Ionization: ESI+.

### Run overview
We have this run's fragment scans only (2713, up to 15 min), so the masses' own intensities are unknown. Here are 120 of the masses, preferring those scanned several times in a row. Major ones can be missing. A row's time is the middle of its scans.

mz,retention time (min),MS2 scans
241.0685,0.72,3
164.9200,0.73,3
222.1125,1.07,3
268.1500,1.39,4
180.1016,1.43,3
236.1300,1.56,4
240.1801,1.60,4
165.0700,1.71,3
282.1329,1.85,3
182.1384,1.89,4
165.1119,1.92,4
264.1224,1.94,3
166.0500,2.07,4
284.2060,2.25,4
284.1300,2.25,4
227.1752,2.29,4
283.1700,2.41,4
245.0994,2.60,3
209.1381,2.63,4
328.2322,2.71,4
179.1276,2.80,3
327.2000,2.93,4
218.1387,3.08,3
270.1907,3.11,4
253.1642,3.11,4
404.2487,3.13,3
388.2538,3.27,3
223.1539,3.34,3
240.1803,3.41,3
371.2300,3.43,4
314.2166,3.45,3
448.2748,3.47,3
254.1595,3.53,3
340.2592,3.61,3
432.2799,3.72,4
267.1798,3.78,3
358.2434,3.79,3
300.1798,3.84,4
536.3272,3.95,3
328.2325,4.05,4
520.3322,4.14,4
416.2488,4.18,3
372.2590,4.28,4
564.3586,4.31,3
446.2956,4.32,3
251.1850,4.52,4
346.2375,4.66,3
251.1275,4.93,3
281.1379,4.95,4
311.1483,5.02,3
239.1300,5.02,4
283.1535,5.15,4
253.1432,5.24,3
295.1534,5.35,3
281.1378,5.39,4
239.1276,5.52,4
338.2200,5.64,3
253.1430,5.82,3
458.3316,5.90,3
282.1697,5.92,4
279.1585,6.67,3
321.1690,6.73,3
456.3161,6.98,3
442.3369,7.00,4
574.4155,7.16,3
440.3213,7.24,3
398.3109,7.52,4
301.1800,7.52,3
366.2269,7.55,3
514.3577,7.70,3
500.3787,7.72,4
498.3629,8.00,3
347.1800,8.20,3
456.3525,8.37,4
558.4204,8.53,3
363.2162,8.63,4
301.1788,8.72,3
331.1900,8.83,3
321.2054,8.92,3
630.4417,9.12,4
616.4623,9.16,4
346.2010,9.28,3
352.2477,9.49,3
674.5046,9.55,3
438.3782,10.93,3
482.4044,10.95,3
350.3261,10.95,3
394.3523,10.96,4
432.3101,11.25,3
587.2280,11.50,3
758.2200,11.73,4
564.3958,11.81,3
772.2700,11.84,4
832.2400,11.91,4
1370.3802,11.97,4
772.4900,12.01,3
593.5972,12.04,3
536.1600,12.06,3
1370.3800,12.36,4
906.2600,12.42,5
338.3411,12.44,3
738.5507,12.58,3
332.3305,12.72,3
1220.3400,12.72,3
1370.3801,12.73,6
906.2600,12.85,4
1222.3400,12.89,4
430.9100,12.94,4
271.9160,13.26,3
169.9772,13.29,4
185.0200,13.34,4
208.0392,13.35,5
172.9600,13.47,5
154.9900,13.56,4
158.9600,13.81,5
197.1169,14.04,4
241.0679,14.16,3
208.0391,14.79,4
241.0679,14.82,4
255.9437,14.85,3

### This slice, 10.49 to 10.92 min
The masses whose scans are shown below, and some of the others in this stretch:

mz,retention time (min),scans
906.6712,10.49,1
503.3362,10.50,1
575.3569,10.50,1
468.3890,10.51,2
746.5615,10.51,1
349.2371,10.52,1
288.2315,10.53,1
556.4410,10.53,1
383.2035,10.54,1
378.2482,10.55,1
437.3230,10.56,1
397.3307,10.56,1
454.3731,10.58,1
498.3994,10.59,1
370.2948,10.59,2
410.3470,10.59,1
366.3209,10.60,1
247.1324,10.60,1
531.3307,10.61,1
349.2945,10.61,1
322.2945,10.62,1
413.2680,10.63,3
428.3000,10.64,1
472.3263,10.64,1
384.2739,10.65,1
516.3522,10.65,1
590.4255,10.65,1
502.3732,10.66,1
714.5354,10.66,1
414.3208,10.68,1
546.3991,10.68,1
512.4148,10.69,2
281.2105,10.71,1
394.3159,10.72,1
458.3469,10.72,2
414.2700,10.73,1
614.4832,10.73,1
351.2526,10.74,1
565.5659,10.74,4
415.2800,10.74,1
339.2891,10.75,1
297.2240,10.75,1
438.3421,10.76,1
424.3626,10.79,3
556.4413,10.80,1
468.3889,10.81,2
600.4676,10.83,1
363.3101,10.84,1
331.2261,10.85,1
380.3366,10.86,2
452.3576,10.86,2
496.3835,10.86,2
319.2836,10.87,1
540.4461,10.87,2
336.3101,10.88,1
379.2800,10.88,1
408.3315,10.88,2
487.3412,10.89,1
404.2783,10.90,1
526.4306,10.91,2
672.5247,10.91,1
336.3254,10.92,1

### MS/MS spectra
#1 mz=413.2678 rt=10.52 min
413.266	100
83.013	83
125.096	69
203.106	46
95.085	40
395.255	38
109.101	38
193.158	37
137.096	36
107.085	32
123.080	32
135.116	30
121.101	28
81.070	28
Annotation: The ion is C26H37O4+. (p = 1.00).
Peak formulas, by exact mass:
81.070: C6H9+
83.013: C4H3O2+
95.085: C7H11+
107.085: C8H11+
109.101: C8H13+
123.080: C8H11O+
125.096: C8H13O+
135.116: C10H15+
137.096: C9H13O+
193.158: C13H21O+
203.106: C13H15O2+
413.266: C26H37O4+ precursor

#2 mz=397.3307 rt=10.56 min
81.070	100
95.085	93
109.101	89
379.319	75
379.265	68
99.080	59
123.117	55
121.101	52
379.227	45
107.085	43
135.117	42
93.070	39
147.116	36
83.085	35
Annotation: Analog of MG 18:2; mass difference +42.0470, +C3H6. Likely C24H44O4, observed as [M+H]+. The link is tentative.
Peak formulas, by exact mass:
81.070: C6H9+
83.085: C6H11+
93.070: C7H9+
95.085: C7H11+
99.080: C6H11O+
107.085: C8H11+
109.101: C8H13+
123.117: C9H15+
135.117: C10H15+
147.116: C11H15+
379.319: C24H43O3+ (loss of H2O)

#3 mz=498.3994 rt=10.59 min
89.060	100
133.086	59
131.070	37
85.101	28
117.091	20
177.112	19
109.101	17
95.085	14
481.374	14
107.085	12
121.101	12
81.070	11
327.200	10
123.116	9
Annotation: [M+NH4]+ of C25H52O8; a weak lead is CCCCCCCCCCCOCCOCCOCCOCCOCCOCCOCCO or something close to it. (p = 0.51).
Candidates for C25H52O8 [M+NH4]+, with the chance of each:
CCCCCCCCCCCOCCOCCOCCOCCOCCOCCOCCO (0.30)
something else (0.70)
Peak formulas, by exact mass:
81.070: C6H9+
85.101: C6H13+
89.060: C4H9O2+
95.085: C7H11+
107.085: C8H11+
109.101: C8H13+
117.091: C6H13O2+
123.116: C9H15+
131.070: C6H11O3+
177.112: C8H17O4+
327.200: C14H31O8+
481.374: C25H53O8+ (loss of NH3)

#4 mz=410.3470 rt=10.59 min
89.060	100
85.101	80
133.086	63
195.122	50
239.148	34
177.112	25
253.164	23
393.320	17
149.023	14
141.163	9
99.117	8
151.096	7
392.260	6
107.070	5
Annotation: Ion C21H48NO6+, likely [M+NH4]+ of C21H44O6; structure open. (p = 0.98).
Candidates for C21H44O6 [M+NH4]+, with the chance of each:
2-[2-[2-[2-(2-undecoxyethoxy)ethoxy]ethoxy]ethoxy]ethanol, CCCCCCCCCCCOCCOCCOCCOCCOCCO (0.11)
CCCCCCCCCCOCC(C)OCCOCCOCCOCCO (in silico) (0.06)
CCCCCCCCCCOCCCOCCOCCOCCOCCO (in silico) (0.05)
something else (0.78)
Peak formulas, by exact mass:
85.101: C6H13+
99.117: C7H15+
107.070: C4H11O3+
141.163: C10H21+
151.096: C6H15O4+
195.122: C8H19O5+
239.148: C10H23O6+
253.164: C11H25O6+
393.320: C21H45O6+ (loss of NH3)

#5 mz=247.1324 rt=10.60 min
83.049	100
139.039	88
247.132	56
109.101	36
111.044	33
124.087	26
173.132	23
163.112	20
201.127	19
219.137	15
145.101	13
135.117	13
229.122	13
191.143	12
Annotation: The ion is C15H19O3+. (p = 1.00).
Peak formulas, by exact mass:
83.049: C5H7O+
109.101: C8H13+
111.044: C6H7O2+
135.117: C10H15+
139.039: C7H7O3+
163.112: C11H15O+ (loss of C4H4O2)
173.132: C13H17+ (loss of C2H2O3)
191.143: C13H19O+ (loss of C2O2)
201.127: C14H17O+ (loss of CH2O2)
219.137: C14H19O2+ (loss of CO)
229.122: C15H17O2+ (loss of H2O)
247.132: C15H19O3+ precursor

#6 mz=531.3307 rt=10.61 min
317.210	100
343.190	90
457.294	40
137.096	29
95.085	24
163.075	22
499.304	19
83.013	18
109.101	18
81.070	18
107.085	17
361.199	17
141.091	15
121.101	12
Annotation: The ion is C31H47O7+. (p = 0.94).
Peak formulas, by exact mass:
81.070: C6H9+
83.013: C4H3O2+
95.085: C7H11+
107.085: C8H11+
109.101: C8H13+
137.096: C9H13O+
141.091: C8H13O2+
163.075: C10H11O2+
317.210: C20H29O3+
343.190: C21H27O4+
361.199: C21H29O5+
457.294: C28H41O5+ (loss of C3H6O2)
499.304: C30H43O6+ (loss of CH4O)

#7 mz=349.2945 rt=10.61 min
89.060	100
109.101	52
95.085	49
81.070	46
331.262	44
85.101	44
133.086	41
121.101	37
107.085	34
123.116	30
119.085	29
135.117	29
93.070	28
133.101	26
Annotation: Ion C19H41O5+, likely [M+H]+ of C19H40O5; structure open. (p = 0.96).
Candidates for C19H40O5 [M+H]+, with the chance of each:
2-[2-[2-(2-undecoxyethoxy)ethoxy]ethoxy]ethanol, CCCCCCCCCCCOCCOCCOCCOCCO (0.11)
something else (0.89)
Peak formulas, by exact mass:
81.070: C6H9+
85.101: C6H13+
93.070: C7H9+
95.085: C7H11+
107.085: C8H11+
109.101: C8H13+
119.085: C9H11+
123.116: C9H15+
135.117: C10H15+

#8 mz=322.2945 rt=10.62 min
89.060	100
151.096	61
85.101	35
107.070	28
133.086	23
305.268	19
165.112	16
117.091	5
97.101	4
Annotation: [M+NH4]+ of C17H36O4; a weak lead is 2-[2-(2-undecoxyethoxy)ethoxy]ethanol, CCCCCCCCCCCOCCOCCOCCO or something close to it. (p = 0.68).
Peak formulas, by exact mass:
85.101: C6H13+
97.101: C7H13+
107.070: C4H11O3+
117.091: C6H13O2+
151.096: C6H15O4+
165.112: C7H17O4+
305.268: C17H37O4+ (loss of NH3)

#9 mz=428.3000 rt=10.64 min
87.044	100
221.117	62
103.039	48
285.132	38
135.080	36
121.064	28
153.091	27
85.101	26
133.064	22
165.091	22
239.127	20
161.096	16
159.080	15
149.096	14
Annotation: [M+NH4]+ of C23H38O6; a weak lead is 2-[2-[2-[2-(4-nonylphenoxy)ethoxy]ethoxy]ethoxy]acetic acid, CCCCCCCCCc1ccc(OCCOCCOCCOCC(=O)O)cc1 or something close to it. (p = 0.51).
Candidates for C23H38O6 [M+NH4]+, with the chance of each:
2-[2-[2-[2-(4-nonylphenoxy)ethoxy]ethoxy]ethoxy]acetic acid, CCCCCCCCCc1ccc(OCCOCCOCCOCC(=O)O)cc1 (0.13)
CCC(C)CCC(CC)c1ccc(OCCOCCOCCOCC(=O)O)cc1 (0.04)
something else (0.83)
Peak formulas, by exact mass:
85.101: C6H13+
87.044: C4H7O2+
103.039: C4H7O3+
121.064: C8H9O+
133.064: C9H9O+
135.080: C9H11O+
149.096: C10H13O+
153.091: C9H13O2+
159.080: C11H11O+
161.096: C11H13O+
165.091: C10H13O2+
221.117: C13H17O3+
239.127: C13H19O4+
285.132: C14H21O6+

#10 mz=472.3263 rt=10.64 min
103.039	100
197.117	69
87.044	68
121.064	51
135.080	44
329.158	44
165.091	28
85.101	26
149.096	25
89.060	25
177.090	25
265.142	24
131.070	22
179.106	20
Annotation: [M+NH4]+ of C25H42O7; a weak lead is CCCCCCCCCc1ccc(OCCOCCOCCOCCOCC(=O)O)cc1 or something close to it. (p = 0.52).
Candidates for C25H42O7 [M+NH4]+, with the chance of each:
CCCCCCCCCc1ccc(OCCOCCOCCOCCOCC(=O)O)cc1 (0.21)
CCC(C)CCC(CC)c1ccc(OCCOCCOCCOCCOCC(=O)O)cc1 (0.09)
CCCCCCC(C)(C)c1ccc(OCCOCCOCCOCCOCC(=O)O)cc1 (in silico) (0.05)
something else (0.65)
Peak formulas, by exact mass:
85.101: C6H13+
87.044: C4H7O2+
103.039: C4H7O3+
121.064: C8H9O+
131.070: C6H11O3+
135.080: C9H11O+
149.096: C10H13O+
165.091: C10H13O2+
177.090: C11H13O2+
179.106: C11H15O2+
197.117: C11H17O3+
329.158: C16H25O7+

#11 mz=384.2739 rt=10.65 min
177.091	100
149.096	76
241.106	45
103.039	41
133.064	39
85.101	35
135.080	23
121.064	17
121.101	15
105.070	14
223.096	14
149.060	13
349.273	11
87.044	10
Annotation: Ion C21H38NO5+, likely [M+NH4]+ of C21H34O5; structure open. (p = 0.79).
Peak formulas, by exact mass:
85.101: C6H13+
87.044: C4H7O2+
103.039: C4H7O3+
105.070: C8H9+
121.064: C8H9O+
133.064: C9H9O+
135.080: C9H11O+
149.060: C9H9O2+
149.096: C10H13O+
177.091: C11H13O2+
241.106: C12H17O5+

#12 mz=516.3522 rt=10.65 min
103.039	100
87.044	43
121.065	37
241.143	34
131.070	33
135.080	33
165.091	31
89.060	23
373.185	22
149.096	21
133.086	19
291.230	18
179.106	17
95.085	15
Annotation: [M+NH4]+ of C27H46O8; a weak lead is CCCCCCCCCc1ccc(OCCOCCOCCOCCOCCOCC(=O)O)cc1 or something close to it. (p = 0.52).
Candidates for C27H46O8 [M+NH4]+, with the chance of each:
CCCCCCCCCc1ccc(OCCOCCOCCOCCOCCOCC(=O)O)cc1 (0.42)
CCC(C)CCC(CC)c1ccc(OCCOCCOCCOCCOCCOCC(=O)O)cc1 (0.08)
something else (0.50)
Peak formulas, by exact mass:
87.044: C4H7O2+
95.085: C7H11+
103.039: C4H7O3+
121.065: C8H9O+
131.070: C6H11O3+
135.080: C9H11O+
149.096: C10H13O+
165.091: C10H13O2+
179.106: C11H15O2+
241.143: C13H21O4+
291.230: C19H31O2+
373.185: C18H29O8+

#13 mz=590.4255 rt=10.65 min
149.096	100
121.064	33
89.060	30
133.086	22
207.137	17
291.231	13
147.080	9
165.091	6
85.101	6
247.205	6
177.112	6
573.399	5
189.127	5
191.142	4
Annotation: Ion C31H60NO9+, likely [M+NH4]+ of C31H56O9; structure open. (p = 0.71).
Candidates for C31H56O9 [M+NH4]+, with the chance of each:
CCCCCCCCCc1ccc(OCCOCCOCCOCCOCCOCCOCCOCCO)cc1 (0.27)
CCCCCCCCCc1ccccc1OCCOCCOCCOCCOCCOCCOCCOCCO (0.05)
CCCCCCC(C)(C)c1ccc(OCCOCCOCCOCCOCCOCCOCCOCCO)cc1 (0.04)
something else (0.64)
Peak formulas, by exact mass:
85.101: C6H13+
121.064: C8H9O+
147.080: C10H11O+
149.096: C10H13O+
165.091: C10H13O2+
189.127: C13H17O+
191.142: C13H19O+
207.137: C13H19O2+
247.205: C17H27O+
291.231: C19H31O2+
573.399: C31H57O9+ (loss of NH3)

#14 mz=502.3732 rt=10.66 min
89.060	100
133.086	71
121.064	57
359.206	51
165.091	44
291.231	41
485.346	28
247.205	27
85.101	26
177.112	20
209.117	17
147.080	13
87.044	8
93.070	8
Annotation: Ion C27H52NO7+, likely [M+NH4]+ of C27H48O7; structure open. (p = 1.00).
Candidates for C27H48O7 [M+NH4]+, with the chance of each:
CCCCCCC(C)(C)c1ccc(OCCOCCOCCOCCOCCOCCO)cc1 (0.21)
CCCCCCCCCc1ccc(OCCOCCOCCOCCOCCOCCO)cc1 (0.14)
something else (0.65)
Peak formulas, by exact mass:
85.101: C6H13+
87.044: C4H7O2+
93.070: C7H9+
121.064: C8H9O+
147.080: C10H11O+
165.091: C10H13O2+
209.117: C12H17O3+
247.205: C17H27O+
359.206: C18H31O7+
485.346: C27H49O7+ (loss of NH3)

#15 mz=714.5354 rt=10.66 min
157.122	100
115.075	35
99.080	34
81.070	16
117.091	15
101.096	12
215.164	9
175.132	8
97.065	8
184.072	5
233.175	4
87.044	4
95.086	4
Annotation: Tentative composition C36H76NO12+. (p = 0.69).
Candidates for C36H72O12 [M+NH4]+, with the chance of each:
C=CCOCC(C)OCC(C)OCC(C)OCC(C)OCC(C)OCC(C)OCC(C)OCC(C)OCC(C)OCC(C)OCC(C)O (in silico) (0.17)
something else (0.83)
Peak formulas, by exact mass:
81.070: C6H9+
87.044: C4H7O2+
95.086: C7H11+
97.065: C6H9O+
99.080: C6H11O+
101.096: C6H13O+
115.075: C6H11O2+
117.091: C6H13O2+
157.122: C9H17O2+
175.132: C9H19O3+
215.164: C12H23O3+
233.175: C12H25O4+

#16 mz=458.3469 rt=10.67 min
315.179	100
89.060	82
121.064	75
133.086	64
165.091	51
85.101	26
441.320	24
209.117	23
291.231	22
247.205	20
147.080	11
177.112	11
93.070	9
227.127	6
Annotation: Ion C25H48NO6+, likely [M+NH4]+ of C25H44O6; structure open. (p = 1.00).
Candidates for C25H44O6 [M+NH4]+, with the chance of each:
CCCCCCC(C)(C)c1ccc(OCCOCCOCCOCCOCCO)cc1 (0.28)
CCCCCCCCCc1ccc(OCCOCCOCCOCCOCCO)cc1 (0.14)
something else (0.58)
Peak formulas, by exact mass:
85.101: C6H13+
93.070: C7H9+
121.064: C8H9O+
147.080: C10H11O+
165.091: C10H13O2+
209.117: C12H17O3+
227.127: C12H19O4+
247.205: C17H27O+
315.179: C16H27O6+
441.320: C25H45O6+ (loss of NH3)

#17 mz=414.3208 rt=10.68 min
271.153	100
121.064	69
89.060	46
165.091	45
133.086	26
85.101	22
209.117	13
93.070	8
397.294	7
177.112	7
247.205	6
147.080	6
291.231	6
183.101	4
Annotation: Ion C23H44NO5+, likely [M+NH4]+ of C23H40O5; structure open. (p = 1.00).
Peak formulas, by exact mass:
85.101: C6H13+
93.070: C7H9+
121.064: C8H9O+
147.080: C10H11O+
165.091: C10H13O2+
183.101: C10H15O3+
209.117: C12H17O3+
271.153: C14H23O5+
397.294: C23H41O5+ (loss of NH3)

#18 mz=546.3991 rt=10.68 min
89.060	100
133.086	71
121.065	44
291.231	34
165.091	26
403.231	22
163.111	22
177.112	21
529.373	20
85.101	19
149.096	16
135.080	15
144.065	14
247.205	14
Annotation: [M+NH4]+ of C29H52O8; a weak lead is CCCCCCCCCc1ccc(OCCOCCOCCOCCOCCOCCOCCO)cc1 or something close to it. (p = 0.52).
Candidates for C29H52O8 [M+NH4]+, with the chance of each:
CCCCCCCCCc1ccc(OCCOCCOCCOCCOCCOCCOCCO)cc1 (0.22)
CCCCCCC(C)(C)c1ccc(OCCOCCOCCOCCOCCOCCOCCO)cc1 (0.18)
something else (0.60)
Peak formulas, by exact mass:
85.101: C6H13+
121.065: C8H9O+
135.080: C9H11O+
149.096: C10H13O+
163.111: C11H15O+
165.091: C10H13O2+
247.205: C17H27O+
291.231: C19H31O2+
403.231: C20H35O8+
529.373: C29H53O8+ (loss of NH3)

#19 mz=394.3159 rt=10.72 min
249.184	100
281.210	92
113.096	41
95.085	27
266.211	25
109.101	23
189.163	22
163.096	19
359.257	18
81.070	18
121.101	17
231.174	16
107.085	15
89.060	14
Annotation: Ion C20H44NO6+, likely [M+NH4]+ of C20H40O6; structure open. This scan alone may not settle the call. (p = 0.78).
Candidates for C20H40O6 [M+NH4]+, with the chance of each:
2-[2-[2-(2-hydroxyethoxy)ethoxy]ethoxy]ethyl dodecanoate, CCCCCCCCCCCC(=O)OCCOCCOCCOCCO (0.19)
something else (0.81)
Peak formulas, by exact mass:
81.070: C6H9+
89.060: C4H9O2+
95.085: C7H11+
107.085: C8H11+
109.101: C8H13+
113.096: C7H13O+
163.096: C7H15O4+
189.163: C14H21+
281.210: C17H29O3+

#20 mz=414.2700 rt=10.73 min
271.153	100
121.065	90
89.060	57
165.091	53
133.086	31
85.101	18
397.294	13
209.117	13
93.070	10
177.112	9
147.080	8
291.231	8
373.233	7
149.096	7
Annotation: Tentative composition C26H37O4+. What was isolated is the M+1 isotope of that ion. (p = 0.78)

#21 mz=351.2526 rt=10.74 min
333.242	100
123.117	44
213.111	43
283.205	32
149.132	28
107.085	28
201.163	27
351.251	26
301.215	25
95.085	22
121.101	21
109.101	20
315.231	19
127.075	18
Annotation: The ion is C21H35O4+. (p = 1.00).
Peak formulas, by exact mass:
95.085: C7H11+
107.085: C8H11+
109.101: C8H13+
123.117: C9H15+
127.075: C7H11O2+
149.132: C11H17+
201.163: C15H21+
213.111: C11H17O4+
283.205: C20H27O+
301.215: C20H29O2+
315.231: C21H31O2+ (loss of 2 H2O)
333.242: C21H33O3+ (loss of H2O)
351.251: C21H35O4+ precursor

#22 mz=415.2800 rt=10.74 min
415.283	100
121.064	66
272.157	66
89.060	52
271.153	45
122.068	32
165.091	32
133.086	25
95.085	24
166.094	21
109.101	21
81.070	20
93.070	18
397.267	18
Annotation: Tentative composition C21H44KO5+. This ion alone may not settle the call. (p = 0.55).
Peak formulas, by exact mass:
81.070: C6H9+
93.070: C7H9+
95.085: C7H11+
109.101: C8H13+
121.064: C8H9O+
415.283: C21H44KO5+ precursor

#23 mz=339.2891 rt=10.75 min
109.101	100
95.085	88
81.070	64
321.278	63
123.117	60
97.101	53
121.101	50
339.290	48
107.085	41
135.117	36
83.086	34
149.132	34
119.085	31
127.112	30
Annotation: The ion is C21H39O3+. (p = 0.99).
Peak formulas, by exact mass:
81.070: C6H9+
83.086: C6H11+
95.085: C7H11+
97.101: C7H13+
107.085: C8H11+
109.101: C8H13+
119.085: C9H11+
123.117: C9H15+
127.112: C8H15O+
135.117: C10H15+
149.132: C11H17+
321.278: C21H37O2+ (loss of H2O)
339.290: C21H39O3+ precursor

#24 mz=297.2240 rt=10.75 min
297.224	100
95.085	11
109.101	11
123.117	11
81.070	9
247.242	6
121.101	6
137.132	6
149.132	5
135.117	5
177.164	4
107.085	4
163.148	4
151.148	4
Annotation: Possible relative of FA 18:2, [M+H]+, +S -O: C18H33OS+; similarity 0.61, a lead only. Tentative formulas, best first: C18H33OS+ 0.45. Fragments with one fitting formula: 163.148 C12H19+, 151.148 C11H19+, 149.132 C11H17+, 137.132 C10H17+, 135.117 C10H15+, 123.117 C9H15+, 109.101 C8H13+, 107.085 C8H11+, 95.085 C7H11+, 81.070 C6H9+.

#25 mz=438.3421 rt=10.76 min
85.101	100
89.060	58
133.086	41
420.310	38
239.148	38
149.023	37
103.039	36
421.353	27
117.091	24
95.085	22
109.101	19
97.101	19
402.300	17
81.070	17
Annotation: Ion C22H48NO7+, likely [M+NH4]+ of C22H44O7; structure open. This scan alone may not settle the call. (p = 0.85).
Candidates for C22H44O7 [M+NH4]+, with the chance of each:
3,6,9,12,15-Pentaoxaheptacosanoicacid, CCCCCCCCCCCCOCCOCCOCCOCCOCC(=O)O (0.25)
something else (0.75)
Peak formulas, by exact mass:
81.070: C6H9+
85.101: C6H13+
89.060: C4H9O2+
95.085: C7H11+
97.101: C7H13+
103.039: C4H7O3+
109.101: C8H13+
117.091: C6H13O2+
239.148: C10H23O6+

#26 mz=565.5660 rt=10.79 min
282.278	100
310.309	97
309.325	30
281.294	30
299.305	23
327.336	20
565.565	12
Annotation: [M+H]+ of C36H72N2O2; probably N-[2-(hexadecanoylamino)ethyl]octadecanamide, CCCCCCCCCCCCCCCCCC(=O)NCCNC(=O)CCCCCCCCCCCCCCC or a near isomer. (p = 0.73). Class: Fatty Acyls.
Peak formulas, by exact mass:
281.294: C18H37N2+
282.278: C18H36NO+
299.305: C18H39N2O+
309.325: C20H41N2+
310.309: C20H40NO+
327.336: C20H43N2O+
565.565: C36H73N2O2+ precursor

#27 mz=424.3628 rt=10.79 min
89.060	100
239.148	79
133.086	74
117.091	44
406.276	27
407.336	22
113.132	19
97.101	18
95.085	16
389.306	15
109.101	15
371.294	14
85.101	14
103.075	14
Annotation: [M+NH4]+ of C22H46O6; a weak lead is Laureth-5, CCCCCCCCCCCCOCCOCCOCCOCCOCCO or something close to it. (p = 0.50).
Peak formulas, by exact mass:
85.101: C6H13+
95.085: C7H11+
97.101: C7H13+
103.075: C5H11O2+
109.101: C8H13+
113.132: C8H17+
117.091: C6H13O2+
239.148: C10H23O6+
407.336: C22H47O6+ (loss of NH3)

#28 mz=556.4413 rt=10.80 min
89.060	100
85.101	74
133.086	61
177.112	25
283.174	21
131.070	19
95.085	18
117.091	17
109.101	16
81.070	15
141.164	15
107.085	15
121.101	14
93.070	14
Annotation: [M+NH4]+ of C28H58O9; a weak lead is Octaethylene glycol monododecyl ether, CCCCCCCCCCCCOCCOCCOCCOCCOCCOCCOCCOCCO or something close to it. (p = 0.52). Class: Organooxygen compounds.
Peak formulas, by exact mass:
81.070: C6H9+
85.101: C6H13+
89.060: C4H9O2+
93.070: C7H9+
95.085: C7H11+
107.085: C8H11+
109.101: C8H13+
117.091: C6H13O2+
131.070: C6H11O3+
141.164: C10H21+
177.112: C8H17O4+
283.174: C12H27O7+

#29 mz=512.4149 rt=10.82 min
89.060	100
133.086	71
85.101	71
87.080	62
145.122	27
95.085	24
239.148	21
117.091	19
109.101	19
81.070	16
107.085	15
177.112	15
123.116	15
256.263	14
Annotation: Ion C26H58NO8+, likely [M+NH4]+ of C26H54O8; structure open. This scan alone may not settle the call. (p = 0.86).
Candidates for C26H54O8 [M+NH4]+, with the chance of each:
Dodecylheptaglycol, CCCCCCCCCCCCOCCOCCOCCOCCOCCOCCOCCO (0.18)
something else (0.82)
Peak formulas, by exact mass:
81.070: C6H9+
85.101: C6H13+
87.080: C5H11O+
89.060: C4H9O2+
95.085: C7H11+
107.085: C8H11+
109.101: C8H13+
117.091: C6H13O2+
123.116: C9H15+
145.122: C8H17O2+
177.112: C8H17O4+
239.148: C10H23O6+
256.263: C16H34NO+

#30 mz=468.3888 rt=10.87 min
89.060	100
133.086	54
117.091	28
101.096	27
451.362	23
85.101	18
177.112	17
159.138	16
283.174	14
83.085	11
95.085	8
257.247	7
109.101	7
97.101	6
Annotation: Ion C24H54NO7+, likely [M+NH4]+ of C24H50O7; structure open. (p = 0.76).
Candidates for C24H50O7 [M+NH4]+, with the chance of each:
Hexaethylene glycol monododecyl ether, CCCCCCCCCCCCOCCOCCOCCOCCOCCOCCO (0.38)
something else (0.62)
Peak formulas, by exact mass:
83.085: C6H11+
85.101: C6H13+
95.085: C7H11+
97.101: C7H13+
101.096: C6H13O+
109.101: C8H13+
117.091: C6H13O2+
159.138: C9H19O2+
257.247: C16H33O2+
283.174: C12H27O7+
451.362: C24H51O7+ (loss of NH3)

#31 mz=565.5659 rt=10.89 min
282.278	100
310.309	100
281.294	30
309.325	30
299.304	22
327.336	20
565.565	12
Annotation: [M+H]+ of C36H72N2O2; probably N-[2-(hexadecanoylamino)ethyl]octadecanamide, CCCCCCCCCCCCCCCCCC(=O)NCCNC(=O)CCCCCCCCCCCCCCC or a near isomer. (p = 0.73). Class: Fatty Acyls.
Peak formulas, by exact mass:
281.294: C18H37N2+
282.278: C18H36NO+
299.304: C18H39N2O+
309.325: C20H41N2+
310.309: C20H40NO+
327.336: C20H43N2O+
565.565: C36H73N2O2+ precursor

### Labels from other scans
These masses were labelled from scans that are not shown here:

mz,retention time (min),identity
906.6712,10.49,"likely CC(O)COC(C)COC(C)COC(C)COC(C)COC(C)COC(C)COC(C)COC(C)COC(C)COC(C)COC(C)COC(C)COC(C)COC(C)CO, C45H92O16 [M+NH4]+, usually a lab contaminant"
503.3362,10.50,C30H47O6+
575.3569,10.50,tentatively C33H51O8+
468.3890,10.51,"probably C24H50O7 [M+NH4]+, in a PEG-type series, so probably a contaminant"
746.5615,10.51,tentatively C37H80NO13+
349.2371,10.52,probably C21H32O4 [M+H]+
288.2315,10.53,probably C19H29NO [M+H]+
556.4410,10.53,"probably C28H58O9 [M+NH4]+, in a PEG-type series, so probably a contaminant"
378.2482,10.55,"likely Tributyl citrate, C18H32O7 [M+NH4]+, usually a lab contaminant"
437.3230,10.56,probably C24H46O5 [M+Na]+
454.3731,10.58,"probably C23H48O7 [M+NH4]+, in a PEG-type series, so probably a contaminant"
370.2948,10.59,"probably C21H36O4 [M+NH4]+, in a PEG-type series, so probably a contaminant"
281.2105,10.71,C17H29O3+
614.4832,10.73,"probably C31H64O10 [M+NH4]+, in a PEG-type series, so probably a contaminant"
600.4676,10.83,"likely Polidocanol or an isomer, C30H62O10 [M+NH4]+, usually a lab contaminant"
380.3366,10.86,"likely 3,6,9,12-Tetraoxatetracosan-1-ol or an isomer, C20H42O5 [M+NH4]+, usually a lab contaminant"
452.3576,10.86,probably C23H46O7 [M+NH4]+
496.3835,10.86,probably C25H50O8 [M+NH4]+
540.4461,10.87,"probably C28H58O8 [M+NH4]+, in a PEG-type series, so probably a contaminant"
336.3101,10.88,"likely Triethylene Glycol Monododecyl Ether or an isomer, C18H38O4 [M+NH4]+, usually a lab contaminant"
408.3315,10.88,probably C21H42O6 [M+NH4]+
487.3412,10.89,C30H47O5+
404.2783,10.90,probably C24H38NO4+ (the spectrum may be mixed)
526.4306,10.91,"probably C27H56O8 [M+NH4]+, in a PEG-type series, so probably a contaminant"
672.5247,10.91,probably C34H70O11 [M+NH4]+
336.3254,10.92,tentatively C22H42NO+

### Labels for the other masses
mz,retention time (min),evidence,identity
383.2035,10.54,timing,"probably [M+Na]+ of the molecule that gives 378.2482 (likely Tributyl citrate), usually a lab contaminant"
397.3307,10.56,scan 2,probably C24H44O4 [M+H]+
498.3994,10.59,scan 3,"tentatively CCCCCCCCCCCOCCOCCOCCOCCOCCOCCOCCO or an isomer, C25H52O8 [M+NH4]+, usually a lab contaminant"
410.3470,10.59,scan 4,"probably C21H44O6 [M+NH4]+, in a PEG-type series, so probably a contaminant"
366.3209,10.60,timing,probably [M+NH4]+ of the molecule that gives 349.2945 (C19H40O5)
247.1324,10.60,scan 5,C15H19O3+
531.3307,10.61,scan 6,C31H47O7+
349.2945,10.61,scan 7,probably C19H40O5 [M+H]+
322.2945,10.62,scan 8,"tentatively 2-[2-(2-undecoxyethoxy)ethoxy]ethanol or an isomer, C17H36O4 [M+NH4]+, usually a lab contaminant"
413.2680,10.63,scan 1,C26H37O4+
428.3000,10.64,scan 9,"tentatively 2-[2-[2-[2-(4-nonylphenoxy)ethoxy]ethoxy]ethoxy]acetic acid or an isomer, C23H38O6 [M+NH4]+, usually a lab contaminant"
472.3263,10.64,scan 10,"tentatively CCCCCCCCCc1ccc(OCCOCCOCCOCCOCC(=O)O)cc1 or an isomer, C25H42O7 [M+NH4]+, usually a lab contaminant"
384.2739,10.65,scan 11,probably C21H34O5 [M+NH4]+
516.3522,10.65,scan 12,"tentatively CCCCCCCCCc1ccc(OCCOCCOCCOCCOCCOCC(=O)O)cc1 or an isomer, C27H46O8 [M+NH4]+, usually a lab contaminant"
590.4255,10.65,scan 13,"probably C31H56O9 [M+NH4]+, in a PEG-type series, so probably a contaminant"
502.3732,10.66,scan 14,"probably C27H48O7 [M+NH4]+, in a PEG-type series, so probably a contaminant"
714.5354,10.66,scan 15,tentatively C36H76NO12+
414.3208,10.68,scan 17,"probably C23H40O5 [M+NH4]+, in a PEG-type series, so probably a contaminant"
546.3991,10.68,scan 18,"tentatively CCCCCCCCCc1ccc(OCCOCCOCCOCCOCCOCCOCCO)cc1 or an isomer, C29H52O8 [M+NH4]+, usually a lab contaminant"
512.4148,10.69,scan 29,"probably C26H54O8 [M+NH4]+, in a PEG-type series, so probably a contaminant"
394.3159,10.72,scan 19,probably C20H40O6 [M+NH4]+
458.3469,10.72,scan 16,"probably C25H44O6 [M+NH4]+, in a PEG-type series, so probably a contaminant"
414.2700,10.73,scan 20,perhaps an isotope peak of C26H37O4+
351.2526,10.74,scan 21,C21H35O4+
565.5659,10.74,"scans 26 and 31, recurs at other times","likely N-[2-(hexadecanoylamino)ethyl]octadecanamide or an isomer, C36H72N2O2 [M+H]+, usually a lab contaminant (perhaps background, or a peak's tail)"
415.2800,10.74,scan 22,tentatively C21H44KO5+
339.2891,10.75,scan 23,C21H39O3+
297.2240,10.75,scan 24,unlabelled
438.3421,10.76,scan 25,probably C22H44O7 [M+NH4]+
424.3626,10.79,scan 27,"tentatively Laureth-5 or an isomer, C22H46O6 [M+NH4]+, usually a lab contaminant"
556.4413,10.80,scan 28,"tentatively Octaethylene glycol monododecyl ether or an isomer, C28H58O9 [M+NH4]+, usually a lab contaminant"
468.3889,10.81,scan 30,"probably C24H50O7 [M+NH4]+, in a PEG-type series, so probably a contaminant"
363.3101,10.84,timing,"probably [M+H]+ of the molecule that gives 380.3366 (likely 3,6,9,12-Tetraoxatetracosan-1-ol or an isomer), usually a lab contaminant"
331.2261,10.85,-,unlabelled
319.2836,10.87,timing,"probably [M+H]+ of the molecule that gives 336.3101 (likely Triethylene Glycol Monododecyl Ether or an isomer), usually a lab contaminant"
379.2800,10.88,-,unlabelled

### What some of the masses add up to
- At 10.55 min, 2 masses probably come from one molecule, likely Tributyl citrate (C18H32O7), usually a lab contaminant: 378.2482 [M+NH4]+ and 383.2035 [M+Na]+.
- At 10.61 min, 2 masses probably come from one molecule, C19H40O5: 349.2945 [M+H]+ and 366.3209 [M+NH4]+.
- At 10.86 min, 2 masses probably come from one molecule, likely 3,6,9,12-Tetraoxatetracosan-1-ol or an isomer (C20H42O5), usually a lab contaminant: 380.3366 [M+NH4]+ and 363.3101 [M+H]+.
- At 10.88 min, 2 masses probably come from one molecule, likely Triethylene Glycol Monododecyl Ether or an isomer (C18H38O4), usually a lab contaminant: 336.3101 [M+NH4]+ and 319.2836 [M+H]+.